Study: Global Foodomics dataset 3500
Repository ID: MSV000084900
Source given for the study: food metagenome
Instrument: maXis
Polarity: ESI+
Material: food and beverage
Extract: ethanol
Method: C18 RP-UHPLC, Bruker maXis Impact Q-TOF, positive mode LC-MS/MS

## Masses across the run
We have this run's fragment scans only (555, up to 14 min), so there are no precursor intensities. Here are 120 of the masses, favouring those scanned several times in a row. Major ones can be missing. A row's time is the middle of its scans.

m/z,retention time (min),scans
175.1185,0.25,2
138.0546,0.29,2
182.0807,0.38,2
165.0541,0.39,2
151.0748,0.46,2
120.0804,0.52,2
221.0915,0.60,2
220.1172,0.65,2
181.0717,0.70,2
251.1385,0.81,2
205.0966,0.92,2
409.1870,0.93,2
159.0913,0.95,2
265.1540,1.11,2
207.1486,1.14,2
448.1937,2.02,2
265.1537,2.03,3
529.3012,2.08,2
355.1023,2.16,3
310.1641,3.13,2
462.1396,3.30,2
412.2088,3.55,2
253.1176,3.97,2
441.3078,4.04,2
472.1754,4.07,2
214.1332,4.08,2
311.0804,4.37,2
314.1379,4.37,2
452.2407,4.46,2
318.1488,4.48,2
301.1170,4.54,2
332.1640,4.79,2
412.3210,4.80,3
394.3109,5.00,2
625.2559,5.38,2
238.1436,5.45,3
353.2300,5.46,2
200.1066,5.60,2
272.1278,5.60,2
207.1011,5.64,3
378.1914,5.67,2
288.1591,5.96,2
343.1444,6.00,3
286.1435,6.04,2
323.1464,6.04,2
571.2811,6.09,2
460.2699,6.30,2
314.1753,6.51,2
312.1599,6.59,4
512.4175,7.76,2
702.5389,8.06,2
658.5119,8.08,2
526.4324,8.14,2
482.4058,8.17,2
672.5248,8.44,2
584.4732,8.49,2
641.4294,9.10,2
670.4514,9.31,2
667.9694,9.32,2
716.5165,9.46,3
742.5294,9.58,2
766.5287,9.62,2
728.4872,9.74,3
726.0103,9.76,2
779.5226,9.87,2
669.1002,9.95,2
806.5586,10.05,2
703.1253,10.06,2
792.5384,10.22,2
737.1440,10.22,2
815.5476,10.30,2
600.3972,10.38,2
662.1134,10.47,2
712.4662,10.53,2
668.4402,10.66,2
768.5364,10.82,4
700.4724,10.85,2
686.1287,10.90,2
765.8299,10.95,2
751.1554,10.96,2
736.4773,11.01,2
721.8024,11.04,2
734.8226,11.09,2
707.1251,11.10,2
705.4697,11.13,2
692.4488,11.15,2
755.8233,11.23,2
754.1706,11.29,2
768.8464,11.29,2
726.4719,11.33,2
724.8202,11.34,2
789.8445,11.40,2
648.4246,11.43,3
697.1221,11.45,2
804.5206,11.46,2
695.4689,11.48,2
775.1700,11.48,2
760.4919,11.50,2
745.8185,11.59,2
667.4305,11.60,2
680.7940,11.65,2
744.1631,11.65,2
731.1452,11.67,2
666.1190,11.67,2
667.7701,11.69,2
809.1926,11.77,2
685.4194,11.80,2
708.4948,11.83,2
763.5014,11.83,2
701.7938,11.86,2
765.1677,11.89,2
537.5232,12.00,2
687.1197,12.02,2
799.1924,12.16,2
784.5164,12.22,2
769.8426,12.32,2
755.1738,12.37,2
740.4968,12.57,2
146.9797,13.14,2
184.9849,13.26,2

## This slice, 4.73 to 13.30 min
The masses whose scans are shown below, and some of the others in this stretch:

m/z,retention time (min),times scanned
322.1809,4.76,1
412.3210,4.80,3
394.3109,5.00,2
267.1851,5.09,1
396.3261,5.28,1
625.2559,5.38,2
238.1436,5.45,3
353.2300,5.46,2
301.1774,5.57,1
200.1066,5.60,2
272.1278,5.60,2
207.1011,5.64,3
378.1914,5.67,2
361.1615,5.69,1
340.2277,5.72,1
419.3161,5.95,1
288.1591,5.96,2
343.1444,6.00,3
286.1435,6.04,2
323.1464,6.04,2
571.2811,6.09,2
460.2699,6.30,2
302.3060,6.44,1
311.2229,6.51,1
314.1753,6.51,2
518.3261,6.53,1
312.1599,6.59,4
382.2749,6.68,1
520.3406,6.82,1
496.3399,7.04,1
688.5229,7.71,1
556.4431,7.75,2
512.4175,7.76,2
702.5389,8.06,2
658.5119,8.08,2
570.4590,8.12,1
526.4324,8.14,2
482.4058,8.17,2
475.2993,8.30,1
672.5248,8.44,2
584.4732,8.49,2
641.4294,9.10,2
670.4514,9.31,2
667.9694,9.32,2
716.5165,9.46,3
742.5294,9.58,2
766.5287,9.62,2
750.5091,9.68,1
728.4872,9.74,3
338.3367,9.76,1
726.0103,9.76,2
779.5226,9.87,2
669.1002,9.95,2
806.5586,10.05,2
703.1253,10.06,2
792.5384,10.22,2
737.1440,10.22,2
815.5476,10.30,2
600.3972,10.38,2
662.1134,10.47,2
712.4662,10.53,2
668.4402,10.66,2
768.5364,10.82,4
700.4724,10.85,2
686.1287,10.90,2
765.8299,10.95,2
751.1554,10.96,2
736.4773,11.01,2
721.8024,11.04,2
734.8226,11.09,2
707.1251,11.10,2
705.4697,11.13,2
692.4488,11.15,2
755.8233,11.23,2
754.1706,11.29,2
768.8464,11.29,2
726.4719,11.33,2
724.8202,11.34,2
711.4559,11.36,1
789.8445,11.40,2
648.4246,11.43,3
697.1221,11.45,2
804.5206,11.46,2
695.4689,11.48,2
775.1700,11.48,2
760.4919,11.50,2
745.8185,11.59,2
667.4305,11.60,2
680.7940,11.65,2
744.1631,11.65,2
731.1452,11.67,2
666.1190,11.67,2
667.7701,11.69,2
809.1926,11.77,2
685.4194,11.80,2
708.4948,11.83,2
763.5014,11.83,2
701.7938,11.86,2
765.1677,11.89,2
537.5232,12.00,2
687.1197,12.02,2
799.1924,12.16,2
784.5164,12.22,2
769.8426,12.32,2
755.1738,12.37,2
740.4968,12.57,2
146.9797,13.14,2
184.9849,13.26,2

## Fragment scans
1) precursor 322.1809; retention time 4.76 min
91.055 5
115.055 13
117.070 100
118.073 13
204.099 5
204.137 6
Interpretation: Formula candidates: C21H24NO2+ 0.54. The first would be C21H23NO2 as [M+H]+. Assuming C21H24NO2+: assigned product ions: 204.137 C13H18NO+, 117.070 C9H9+, 115.055 C9H7+, 91.055 C7H7+.

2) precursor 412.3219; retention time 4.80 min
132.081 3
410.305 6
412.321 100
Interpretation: Ion formula C27H42NO2+; adduct and structure open.

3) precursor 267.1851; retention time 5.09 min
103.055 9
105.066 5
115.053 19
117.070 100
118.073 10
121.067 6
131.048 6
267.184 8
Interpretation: Ion C18H23N2+, likely [M+H]+ of C18H22N2; structure open.
Annotated peaks: 267.184 C18H23N2+ precursor | 117.070 C9H9+ | 115.053 C9H7+ | 103.055 C8H7+

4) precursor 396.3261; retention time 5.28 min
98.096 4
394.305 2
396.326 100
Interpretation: Ion C27H42NO+, likely [M+H]+ of C27H41NO; structure open.
Annotated peaks: 396.326 C27H42NO+ precursor | 98.096 C6H12N+
Chance of each structure for C27H41NO [M+H]+: 6% CC1CCC2C(C)C3=C(CN2C1)C1CC2C(CC=C4CC(O)CCC42C)C1CC3 (in silico) | 4% CC1CCC2C(C)C3=C(CC4C5CCC6CC(=O)CCC6(C)C5CCC34C)N2C1 | 90% none of these

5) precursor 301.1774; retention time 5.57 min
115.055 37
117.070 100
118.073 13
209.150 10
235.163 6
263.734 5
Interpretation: Ion formula probably C19H25O3+. A better scan would help confirm this.
Annotated peaks: 117.070 C9H9+ | 115.055 C9H7+
Chance of each structure for C19H24O3 [M+H]+: 19% Sageone, CC(C)c1cc2c(c(O)c1O)C1=C(CC2)C(C)(C)CCC1=O | 3% CC1CCCC2(C)C1=C(O)C(=O)c1cc(C(C)C)c(O)cc12 | 3% Miltipolone, Cc1cc2c(cc(=O)c1O)C13CCCC(C)(C)C1CC2OC3 | 75% none of these

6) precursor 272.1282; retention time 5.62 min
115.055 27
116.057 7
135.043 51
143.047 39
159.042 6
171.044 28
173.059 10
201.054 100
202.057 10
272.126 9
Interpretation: C16H17NO3, seen as [M+H]+. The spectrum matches Piperyline, O=C(C=CC=Cc1ccc2c(c1)OCO2)N1CCCC1 (MSI level 2). (Organoheterocyclic compounds > Benzodioxoles).
Annotated peaks: 272.126 C16H18NO3+ precursor | 201.054 C12H9O3+ (*C(=O)C=CC=Cc1ccc2c(c1)OCO2) | 173.059 C11H9O2+ (*C=CC=Cc1ccc2c(c1)OCO2) | 171.044 C11H7O2+ | 135.043 C8H7O2+ | 115.055 C9H7+

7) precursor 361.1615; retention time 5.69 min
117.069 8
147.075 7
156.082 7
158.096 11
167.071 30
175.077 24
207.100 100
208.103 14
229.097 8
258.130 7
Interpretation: Low-mass fragments fit 158.096 C11H12N+, 147.075 C5H11N2O3+, 117.069 C9H9+.

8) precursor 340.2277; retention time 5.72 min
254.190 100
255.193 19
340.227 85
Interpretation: Formula candidates: C22H30NO2+ 0.67. The first would be C22H29NO2 as [M+H]+.

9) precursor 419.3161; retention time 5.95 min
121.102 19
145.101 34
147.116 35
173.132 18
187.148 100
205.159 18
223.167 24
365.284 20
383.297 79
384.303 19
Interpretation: Ion formula probably C26H43O4+. Likely class: Steroids and steroid derivatives.
Annotated peaks: 365.284 C26H37O+ (loss of 3 H2O) | 205.159 C14H21O+ | 187.148 C14H19+ | 173.132 C13H17+ | 147.116 C11H15+ | 145.101 C11H13+
Chance of each structure for C26H42O4 [M+H]+: 38% CC=C1C(O)C2C(CCC3(C)C(C(C)CCC(=O)O)CCC23)C2(C)CCC(O)CC12 | 12% CC(=O)CCC(C)C1CCC2C3C(C)CC4CC(O)CCC4(C)C3CC(=O)OC12C | 6% CC(=O)CCC(C)C1CCC2C3C(CCC12C)C1(C)CCC(C)(O)CC1=CC3(O)O | 5% CC(=O)C1CC(O)CC2CCC3C4CCC(C(C)CCC(=O)O)C4(C)CCC3C21C | 39% none of these

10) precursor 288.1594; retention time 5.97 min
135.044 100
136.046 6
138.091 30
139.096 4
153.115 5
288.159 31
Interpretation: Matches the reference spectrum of Piperanine. Formula C17H21NO3, ion [M+H]+, structure O=C(C=CCCc1ccc2c(c1)OCO2)N1CCCCC1.
Annotated peaks: 288.159 C17H22NO3+ precursor | 138.091 C8H12NO+ (*C=CC(=O)N1CCCCC1) | 135.044 C8H7O2+ methylenedioxybenzyl or methoxybenzoyl

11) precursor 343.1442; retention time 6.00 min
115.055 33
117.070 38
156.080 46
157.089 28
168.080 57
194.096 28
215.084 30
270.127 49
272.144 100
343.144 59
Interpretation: Ion formula probably C22H19N2O2+.
Annotated peaks: 343.144 C22H19N2O2+ precursor | 272.144 C20H18N+ (loss of C2HNO2) | 270.127 C20H16N+ (loss of C2H3NO2) | 215.084 C17H11+ | 194.096 C14H12N+ | 168.080 C12H10N+ | 157.089 C11H11N+• | 156.080 C11H10N+ | 117.070 C9H9+ | 115.055 C9H7+
Chance of each structure for C22H18N2O2 [M+H]+: 34% Cn1c2c(c3ccccc31)C1C(=O)NC(=O)C1C1Cc3ccccc3C21 | 6% O=C1NC(=O)C2C1c1c([nH]c3ccccc13)C1CCc3ccccc3C12 | 60% none of these

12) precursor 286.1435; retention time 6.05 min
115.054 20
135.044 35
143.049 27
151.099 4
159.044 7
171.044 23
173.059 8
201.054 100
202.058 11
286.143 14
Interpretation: C17H19NO3, seen as [M+H]+. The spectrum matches Piperine, O=C(C=CC=Cc1ccc2c(c1)OCO2)N1CCCCC1 (MSI level 2). Class: Alkaloids and derivatives.
Annotated peaks: 286.143 C17H20NO3+ precursor | 201.054 C12H9O3+ (*C(=O)C=CC=Cc1ccc2c(c1)OCO2) | 173.059 C11H9O2+ (*C=CC=Cc1ccc2c(c1)OCO2) | 171.044 C11H7O2+ | 159.044 C10H7O2+ | 143.049 C10H7O+ | 135.044 C8H7O2+ | 115.054 C9H7+

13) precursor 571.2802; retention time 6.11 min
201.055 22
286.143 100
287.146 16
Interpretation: Elutes with scan 12, and the two masses fit one molecule, C17H19NO3, as [M+H]+ there and [2M+H]+ here. The ion is then C34H39N2O6+.
Annotated peaks: 286.143 C17H20NO3+ | 201.055 C12H9O3+

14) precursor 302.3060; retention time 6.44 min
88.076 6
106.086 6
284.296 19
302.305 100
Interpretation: Ion formula C18H40NO2+; adduct and structure open.
Annotated peaks: 302.305 C18H40NO2+ precursor | 284.296 C18H38NO+ (loss of H2O)

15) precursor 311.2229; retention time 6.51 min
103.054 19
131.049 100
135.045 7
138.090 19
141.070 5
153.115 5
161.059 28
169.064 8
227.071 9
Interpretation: Low-mass fragments fit 103.054 C8H7+.

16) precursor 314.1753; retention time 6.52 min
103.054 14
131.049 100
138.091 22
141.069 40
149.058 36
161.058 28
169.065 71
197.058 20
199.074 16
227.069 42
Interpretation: Ion formula C19H24NO3+; adduct and structure open.
Annotated peaks: 227.069 C14H11O3+ (loss of C5H13N) | 199.074 C13H11O2+ | 197.058 C13H9O2+ | 169.065 C12H9O+ | 161.058 C10H9O2+ | 141.069 C11H9+ | 138.091 C8H12NO+ | 131.049 C9H7O+ | 103.054 C8H7+

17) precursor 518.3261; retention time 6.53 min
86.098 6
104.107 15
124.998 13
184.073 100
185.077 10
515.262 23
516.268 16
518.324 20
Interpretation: Lipid: LPC 18:3 (C26H48NO7P, [M+H]+).
Annotated peaks: 518.324 C26H49NO7P+ precursor | 184.073 C5H15NO4P+ | 124.998 C2H6O4P+ | 104.107 C5H14NO+

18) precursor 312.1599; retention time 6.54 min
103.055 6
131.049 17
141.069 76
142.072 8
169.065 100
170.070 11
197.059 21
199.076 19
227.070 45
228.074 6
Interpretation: Ion formula C19H22NO3+; adduct and structure open. Likely class: Benzodioxoles.
Annotated peaks: 227.070 C14H11O3+ (loss of C5H11N) | 199.076 C13H11O2+ | 197.059 C13H9O2+ | 169.065 C12H9O+ | 141.069 C11H9+ | 131.049 C9H7O+ | 103.055 C8H7+

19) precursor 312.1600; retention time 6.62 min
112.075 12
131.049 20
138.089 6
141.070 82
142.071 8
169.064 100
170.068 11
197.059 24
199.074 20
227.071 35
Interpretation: Likely Piperettine, O=C(C=CC=CC=Cc1ccc2c(c1)OCO2)N1CCCCC1 (C19H21NO3, [M+H]+).
Annotated peaks: 227.071 C14H11O3+ (*C(=O)C=CC=CC=Cc1ccc2c(c1)OCO2) | 199.074 C13H11O2+ (*C=CC=CC=Cc1ccc2c(c1)OCO2) | 197.059 C13H9O2+ | 169.064 C12H9O+ | 141.070 C11H9+ | 131.049 C9H7O+ | 112.075 C6H10NO+ (*C(=O)N1CCCCC1)
Chance of each structure for C19H21NO3 [M+H]+: 70% Piperettine, O=C(C=CC=CC=Cc1ccc2c(c1)OCO2)N1CCCCC1 | 30% none of these

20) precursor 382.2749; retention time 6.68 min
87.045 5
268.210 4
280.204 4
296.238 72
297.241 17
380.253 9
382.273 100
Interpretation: Formula candidates: C25H36NO2+ 0.27.

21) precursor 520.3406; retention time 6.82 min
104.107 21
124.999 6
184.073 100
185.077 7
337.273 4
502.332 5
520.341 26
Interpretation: Level 3: LPC 18:2 | C26H50NO7P | [M+H]+. The chain is known only by its carbons and double bonds.
Annotated peaks: 520.341 C26H51NO7P+ precursor | 337.273 C21H37O3+ | 184.073 C5H15NO4P+ | 124.999 C2H6O4P+ | 104.107 C5H14NO+

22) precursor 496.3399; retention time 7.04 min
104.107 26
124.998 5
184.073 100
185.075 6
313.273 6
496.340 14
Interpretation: LPC 16:0, C24H50NO7P, [M+H]+; lysophosphatidylcholine by its class-specific fragments.
Annotated peaks: 496.340 C24H51NO7P+ precursor | 313.273 C19H37O3+ | 184.073 C5H15NO4P+ | 104.107 C5H14NO+

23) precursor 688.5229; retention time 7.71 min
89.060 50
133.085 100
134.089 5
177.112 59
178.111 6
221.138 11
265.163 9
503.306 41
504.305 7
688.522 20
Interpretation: Ion C34H74NO12+, likely [M+NH4]+ of C34H70O12; structure open. Likely class: Organooxygen compounds.
Annotated peaks: 688.522 C34H74NO12+ precursor | 503.306 C22H47O12+ | 265.163 C12H25O6+ | 221.138 C10H21O5+ | 177.112 C8H17O4+ | 133.085 C6H13O3+ | 89.060 C4H9O2+
Chance of each structure for C34H70O12 [M+NH4]+: 36% CCCCCCCCCCCCOCCOCCOCCOCCOCCOCCOCCOCCOCCOCCOCCO | 4% CCCCCCCCCCC(C)OCCOCCOCCOCCOCCOCCOCCOCCOCCOCCOCCO (in silico) | 60% none of these

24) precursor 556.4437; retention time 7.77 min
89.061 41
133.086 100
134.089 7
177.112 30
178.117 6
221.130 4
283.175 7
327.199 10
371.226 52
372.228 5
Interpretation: Likely Octaethylene glycol monododecyl ether, CCCCCCCCCCCCOCCOCCOCCOCCOCCOCCOCCOCCO or a close isomer (C28H58O9, [M+NH4]+). Likely class: Organooxygen compounds.
Annotated peaks: 371.226 C16H35O9+ | 327.199 C14H31O8+ | 283.175 C12H27O7+ | 177.112 C8H17O4+ | 133.086 C6H13O3+ | 89.061 C4H9O2+

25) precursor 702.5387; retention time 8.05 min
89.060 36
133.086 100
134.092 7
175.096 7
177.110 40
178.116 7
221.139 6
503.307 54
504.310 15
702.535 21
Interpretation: Ion formula probably C35H76NO12+.
Annotated peaks: 702.535 C35H76NO12+ precursor | 503.307 C22H47O12+ | 175.096 C8H15O4+ | 133.086 C6H13O3+ | 89.060 C4H9O2+
Chance of each structure for C35H72O12 [M+NH4]+: 26% CCCCCCCCCCCCCOCCOCCOCCOCCOCCOCCOCCOCCOCCOCCOCCO | 4% CCCCCCCCCCCC(C)OCCOCCOCCOCCOCCOCCOCCOCCOCCOCCOCCO (in silico) | 70% none of these

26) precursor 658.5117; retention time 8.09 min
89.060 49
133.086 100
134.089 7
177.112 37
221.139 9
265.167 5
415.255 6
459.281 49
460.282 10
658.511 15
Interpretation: Ion C33H72NO11+, likely [M+NH4]+ of C33H68O11; structure open.
Annotated peaks: 658.511 C33H72NO11+ precursor | 459.281 C20H43O11+ | 415.255 C18H39O10+ | 221.139 C10H21O5+ | 177.112 C8H17O4+ | 133.086 C6H13O3+ | 89.060 C4H9O2+
Chance of each structure for C33H68O11 [M+NH4]+: 13% CCCCCCCCCCCC(C)OCCOCCOCCOCCOCCOCCOCCOCCOCCOCCO | 11% C13-Alcohol-10-ethoxylate, CCCCCCCCCCCCCOCCOCCOCCOCCOCCOCCOCCOCCOCCOCCO | 76% none of these

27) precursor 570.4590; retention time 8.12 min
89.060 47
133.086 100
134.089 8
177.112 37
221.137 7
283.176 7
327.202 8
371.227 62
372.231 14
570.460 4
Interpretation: Ion C29H64NO9+, likely [M+NH4]+ of C29H60O9; structure open. Likely class: Organooxygen compounds.
Annotated peaks: 570.460 C29H64NO9+ precursor | 371.227 C16H35O9+ | 327.202 C14H31O8+ | 283.176 C12H27O7+ | 221.137 C10H21O5+ | 177.112 C8H17O4+ | 133.086 C6H13O3+ | 89.060 C4H9O2+
Chance of each structure for C29H60O9 [M+NH4]+: 26% CCCCCCCCCCCC(C)OCCOCCOCCOCCOCCOCCOCCOCCO | 14% CCCCCCCCCCCCCOCCOCCOCCOCCOCCOCCOCCOCCO | 4% CCCCCCCCCCC(CC)OCCOCCOCCOCCOCCOCCOCCOCCO (in silico) | 3% CCCCCCC(CCCCCC)OCCOCCOCCOCCOCCOCCOCCOCCO (in silico) | 53% none of these

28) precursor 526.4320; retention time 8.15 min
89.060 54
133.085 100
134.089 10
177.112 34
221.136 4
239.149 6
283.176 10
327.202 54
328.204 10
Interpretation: Ion C27H60NO8+, likely [M+NH4]+ of C27H56O8; structure open. Likely class: Organooxygen compounds.
Annotated peaks: 327.202 C14H31O8+ | 239.149 C10H23O6+
Chance of each structure for C27H56O8 [M+NH4]+: 19% CCCCCCCCCCCCCOCCOCCOCCOCCOCCOCCOCCO | 10% CCCCCCCCCCCC(C)OCCOCCOCCOCCOCCOCCOCCO (in silico) | 71% none of these

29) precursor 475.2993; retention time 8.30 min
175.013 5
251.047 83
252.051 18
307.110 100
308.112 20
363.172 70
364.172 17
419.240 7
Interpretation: Ion C28H44O4P+, likely [M+H]+ of C28H43O4P; structure open. Likely class: Organic phosphoric acids and derivatives.
Annotated peaks: 363.172 C20H28O4P+ | 307.110 C16H20O4P+

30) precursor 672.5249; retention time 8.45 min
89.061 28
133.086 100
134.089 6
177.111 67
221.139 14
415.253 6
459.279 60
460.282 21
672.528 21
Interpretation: Ion formula probably C34H74NO11+. A better scan would help confirm this.
Annotated peaks: 672.528 C34H74NO11+ precursor | 459.279 C20H43O11+ | 415.253 C18H39O10+ | 221.139 C10H21O5+ | 177.111 C8H17O4+ | 133.086 C6H13O3+
Chance of each structure for C34H70O11 [M+NH4]+: 8% CCCCCCCCCCCCCCOCCOCCOCCOCCOCCOCCOCCOCCOCCOCCO | 7% CCCCCCCCOCCOCCOCCOCCOCCOCCOCCOCCOCCOCCOCCCCCC | 4% CCCCCCCOCCOCCOCCOCCOCCOCCOCCOCCOCCOCCOCCCCCCC | 81% none of these

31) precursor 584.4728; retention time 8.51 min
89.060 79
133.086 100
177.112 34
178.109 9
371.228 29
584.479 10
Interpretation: Tentatively CCCCCCCCCCCCCCOCCOCCOCCOCCOCCOCCOCCOCCO or a related isomer (C30H62O9, [M+NH4]+). Likely class: Organooxygen compounds.
Annotated peaks: 584.479 C30H66NO9+ precursor | 371.228 C16H35O9+ | 177.112 C8H17O4+ | 133.086 C6H13O3+ | 89.060 C4H9O2+

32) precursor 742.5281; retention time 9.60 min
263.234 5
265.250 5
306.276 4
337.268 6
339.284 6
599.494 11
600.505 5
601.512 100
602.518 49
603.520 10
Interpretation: Ion formula probably C41H75NO8P+. The selected precursor is its M+2 isotope peak.

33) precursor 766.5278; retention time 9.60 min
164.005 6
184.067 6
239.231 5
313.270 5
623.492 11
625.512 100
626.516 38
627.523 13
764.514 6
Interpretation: A weak lead: PE 36:3, C41H76NO8P, [M+Na]+. The selected precursor is its M+2 isotope peak.

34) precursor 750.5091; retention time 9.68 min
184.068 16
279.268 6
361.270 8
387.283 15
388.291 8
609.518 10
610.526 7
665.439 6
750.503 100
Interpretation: Ion formula probably C42H73NO8P+. A better scan would help confirm this.
Annotated peaks: 750.503 C42H73NO8P+ precursor | 665.439 C37H64NO7P+• | 279.268 C19H35O+

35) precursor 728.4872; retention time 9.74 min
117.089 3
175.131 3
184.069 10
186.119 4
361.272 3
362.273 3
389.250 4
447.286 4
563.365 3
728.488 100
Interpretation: Ion formula probably C39H71NO9P+. A better scan would help confirm this.

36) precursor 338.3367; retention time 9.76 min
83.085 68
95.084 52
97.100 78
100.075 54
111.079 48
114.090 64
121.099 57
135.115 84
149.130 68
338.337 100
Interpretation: Low-mass fragments fit 97.100 C7H13+, 83.085 C6H11+.

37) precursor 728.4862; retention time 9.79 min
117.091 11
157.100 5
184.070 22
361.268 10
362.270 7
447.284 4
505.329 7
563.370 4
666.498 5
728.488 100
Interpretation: Ion formula probably C39H71NO9P+. Likely class: Glycerophospholipids.
Annotated peaks: 728.488 C39H71NO9P+ precursor | 505.329 C26H50O7P+ | 447.284 C23H44O6P+ | 362.270 C22H36NO3+ | 157.100 C12H13+ | 117.091 C6H13O2+

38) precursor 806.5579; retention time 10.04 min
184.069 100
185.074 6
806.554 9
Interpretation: Ion formula C46H79NO8P+; adduct and structure open. The selected precursor is its M+2 isotope peak.

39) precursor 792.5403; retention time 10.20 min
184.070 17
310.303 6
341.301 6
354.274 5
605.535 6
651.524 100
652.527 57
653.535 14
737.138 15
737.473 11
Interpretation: Ion formula probably C41H79NO11P+.

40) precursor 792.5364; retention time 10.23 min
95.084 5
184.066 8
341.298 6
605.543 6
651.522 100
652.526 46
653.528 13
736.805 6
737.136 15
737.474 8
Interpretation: Probably PE 36:2;O3, C41H78NO11P, as [M+H]+.
Annotated peaks: 651.522 C39H71O7+

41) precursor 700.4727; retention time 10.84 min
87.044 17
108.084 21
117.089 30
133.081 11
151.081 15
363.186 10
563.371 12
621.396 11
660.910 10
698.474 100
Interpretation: Low-mass fragments fit 87.044 C4H7O2+.

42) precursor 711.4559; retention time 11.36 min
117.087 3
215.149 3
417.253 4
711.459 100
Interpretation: Ion formula probably C39H69KNaO7+. Another ion of the same compound would help confirm this.

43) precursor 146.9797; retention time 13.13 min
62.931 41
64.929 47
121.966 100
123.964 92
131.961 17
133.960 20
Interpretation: Likely inorganic or metal-containing ion.

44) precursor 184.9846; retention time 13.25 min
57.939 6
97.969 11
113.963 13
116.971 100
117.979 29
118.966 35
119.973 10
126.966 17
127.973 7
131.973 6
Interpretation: Likely inorganic or metal-containing ion.

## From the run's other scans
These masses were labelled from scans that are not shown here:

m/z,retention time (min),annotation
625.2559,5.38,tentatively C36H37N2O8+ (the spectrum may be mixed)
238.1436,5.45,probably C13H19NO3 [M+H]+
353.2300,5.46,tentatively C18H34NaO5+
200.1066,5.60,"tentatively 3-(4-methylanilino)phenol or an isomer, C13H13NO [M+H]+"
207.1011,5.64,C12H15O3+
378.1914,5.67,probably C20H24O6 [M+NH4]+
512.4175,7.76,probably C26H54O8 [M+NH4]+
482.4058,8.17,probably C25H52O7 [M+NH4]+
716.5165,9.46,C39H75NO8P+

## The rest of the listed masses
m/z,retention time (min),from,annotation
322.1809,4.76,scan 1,no label
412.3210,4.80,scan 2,probably C27H42NO2+
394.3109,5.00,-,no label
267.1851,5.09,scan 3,probably C18H22N2 [M+H]+
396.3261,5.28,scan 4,probably C27H41NO [M+H]+
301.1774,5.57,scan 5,tentatively C19H25O3+
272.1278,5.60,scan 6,"putatively Piperyline, C16H17NO3 [M+H]+"
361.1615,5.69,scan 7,no label
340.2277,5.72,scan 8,no label
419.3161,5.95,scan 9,tentatively C26H43O4+
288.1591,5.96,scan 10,"putatively Piperanine, C17H21NO3 [M+H]+"
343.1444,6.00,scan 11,tentatively C22H19N2O2+
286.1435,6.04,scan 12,"putatively Piperine, C17H19NO3 [M+H]+"
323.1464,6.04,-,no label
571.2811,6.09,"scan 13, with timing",probably [2M+H]+ of the molecule that gives 286.1435 (putatively Piperine)
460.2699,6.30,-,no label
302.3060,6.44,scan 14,C18H40NO2+
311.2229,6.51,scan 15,no label
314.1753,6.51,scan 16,C19H24NO3+
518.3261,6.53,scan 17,"LPC 18:3, C26H48NO7P [M+H]+"
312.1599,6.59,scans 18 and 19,"likely Piperettine, C19H21NO3 [M+H]+"
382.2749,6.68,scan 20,no label
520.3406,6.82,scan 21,"LPC 18:2, C26H50NO7P [M+H]+"
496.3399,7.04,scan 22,"LPC 16:0, C24H50NO7P [M+H]+"
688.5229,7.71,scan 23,probably C34H70O12 [M+NH4]+
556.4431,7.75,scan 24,"likely Octaethylene glycol monododecyl ether or an isomer, C28H58O9 [M+NH4]+, usually a lab contaminant"
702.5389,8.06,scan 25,tentatively C35H76NO12+
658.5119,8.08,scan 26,probably C33H68O11 [M+NH4]+
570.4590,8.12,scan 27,probably C29H60O9 [M+NH4]+
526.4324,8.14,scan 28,probably C27H56O8 [M+NH4]+
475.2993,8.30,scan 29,probably C28H43O4P [M+H]+
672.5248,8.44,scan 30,"tentatively C34H74NO11+, in a PEG-type series, so probably a contaminant"
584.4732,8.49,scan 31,"tentatively CCCCCCCCCCCCCCOCCOCCOCCOCCOCCOCCOCCOCCO or an isomer, C30H62O9 [M+NH4]+, usually a lab contaminant"
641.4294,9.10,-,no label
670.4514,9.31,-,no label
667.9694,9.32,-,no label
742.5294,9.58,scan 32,perhaps an isotope peak of C41H75NO8P+
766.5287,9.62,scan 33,perhaps an isotope peak of C41H76NNaO8P+
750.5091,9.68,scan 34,tentatively C42H73NO8P+
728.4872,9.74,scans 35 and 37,tentatively C39H71NO9P+
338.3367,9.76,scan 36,no label
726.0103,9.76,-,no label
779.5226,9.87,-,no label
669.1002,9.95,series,"likely an ethoxylated polymer, one of a series 44.026 Da apart in neutral mass"
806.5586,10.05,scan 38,perhaps an isotope peak of C46H79NO8P+
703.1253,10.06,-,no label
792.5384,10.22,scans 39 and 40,"likely PE 36:2;O3, C41H78NO11P [M+H]+"
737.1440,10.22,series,"likely an ethoxylated polymer, one of a series 44.026 Da apart in neutral mass"
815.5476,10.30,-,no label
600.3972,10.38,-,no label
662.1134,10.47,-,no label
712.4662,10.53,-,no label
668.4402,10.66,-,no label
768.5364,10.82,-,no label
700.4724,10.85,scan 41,no label
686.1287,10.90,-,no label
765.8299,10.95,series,"likely an ethoxylated polymer, one of a series 44.026 Da apart in neutral mass"
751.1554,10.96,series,"likely an ethoxylated polymer, one of a series 44.026 Da apart in neutral mass"
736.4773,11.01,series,"likely an ethoxylated polymer, one of a series 44.026 Da apart in neutral mass"
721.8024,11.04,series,"likely an ethoxylated polymer, one of a series 44.026 Da apart in neutral mass"
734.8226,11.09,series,"likely an ethoxylated polymer, one of a series 44.026 Da apart in neutral mass"
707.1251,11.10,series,"likely an ethoxylated polymer, one of a series 44.026 Da apart in neutral mass"
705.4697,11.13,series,"likely an ethoxylated polymer, one of a series 44.026 Da apart in neutral mass"
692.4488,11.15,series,"likely an ethoxylated polymer, one of a series 44.026 Da apart in neutral mass"
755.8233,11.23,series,"likely an ethoxylated polymer, one of a series 44.026 Da apart in neutral mass"
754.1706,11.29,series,"likely an ethoxylated polymer, one of a series 44.026 Da apart in neutral mass"
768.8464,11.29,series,"likely an ethoxylated polymer, one of a series 44.026 Da apart in neutral mass"
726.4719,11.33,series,"likely an ethoxylated polymer, one of a series 44.026 Da apart in neutral mass"
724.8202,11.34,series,"likely an ethoxylated polymer, one of a series 44.026 Da apart in neutral mass"
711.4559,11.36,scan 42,tentatively C39H69KNaO7+
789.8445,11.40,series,"likely an ethoxylated polymer, one of a series 44.026 Da apart in neutral mass"
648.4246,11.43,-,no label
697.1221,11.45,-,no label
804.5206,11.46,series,"likely an ethoxylated polymer, one of a series 44.026 Da apart in neutral mass"
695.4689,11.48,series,"likely an ethoxylated polymer, one of a series 44.026 Da apart in neutral mass"
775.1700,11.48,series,"likely an ethoxylated polymer, one of a series 44.026 Da apart in neutral mass"
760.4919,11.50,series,"likely an ethoxylated polymer, one of a series 44.026 Da apart in neutral mass"
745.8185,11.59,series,"likely an ethoxylated polymer, one of a series 44.026 Da apart in neutral mass"
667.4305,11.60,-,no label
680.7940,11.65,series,"likely an ethoxylated polymer, one of a series 44.026 Da apart in neutral mass"
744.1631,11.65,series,"likely an ethoxylated polymer, one of a series 44.026 Da apart in neutral mass"
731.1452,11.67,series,"likely an ethoxylated polymer, one of a series 44.026 Da apart in neutral mass"
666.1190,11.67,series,"likely an ethoxylated polymer, one of a series 44.026 Da apart in neutral mass"
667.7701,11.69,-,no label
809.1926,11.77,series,"likely an ethoxylated polymer, one of a series 44.026 Da apart in neutral mass"
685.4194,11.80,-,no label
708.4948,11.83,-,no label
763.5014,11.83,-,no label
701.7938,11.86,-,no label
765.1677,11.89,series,"likely an ethoxylated polymer, one of a series 44.026 Da apart in neutral mass"
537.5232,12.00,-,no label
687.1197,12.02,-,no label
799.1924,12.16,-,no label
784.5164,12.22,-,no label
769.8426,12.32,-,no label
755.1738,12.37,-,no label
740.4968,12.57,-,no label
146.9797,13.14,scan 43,probably an inorganic or metal-containing ion
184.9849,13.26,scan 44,probably an inorganic or metal-containing ion

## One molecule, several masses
- At 6.04 min, 2 masses probably come from one molecule, putatively Piperine (C17H19NO3): 286.1435 [M+H]+ and 571.2811 [2M+H]+.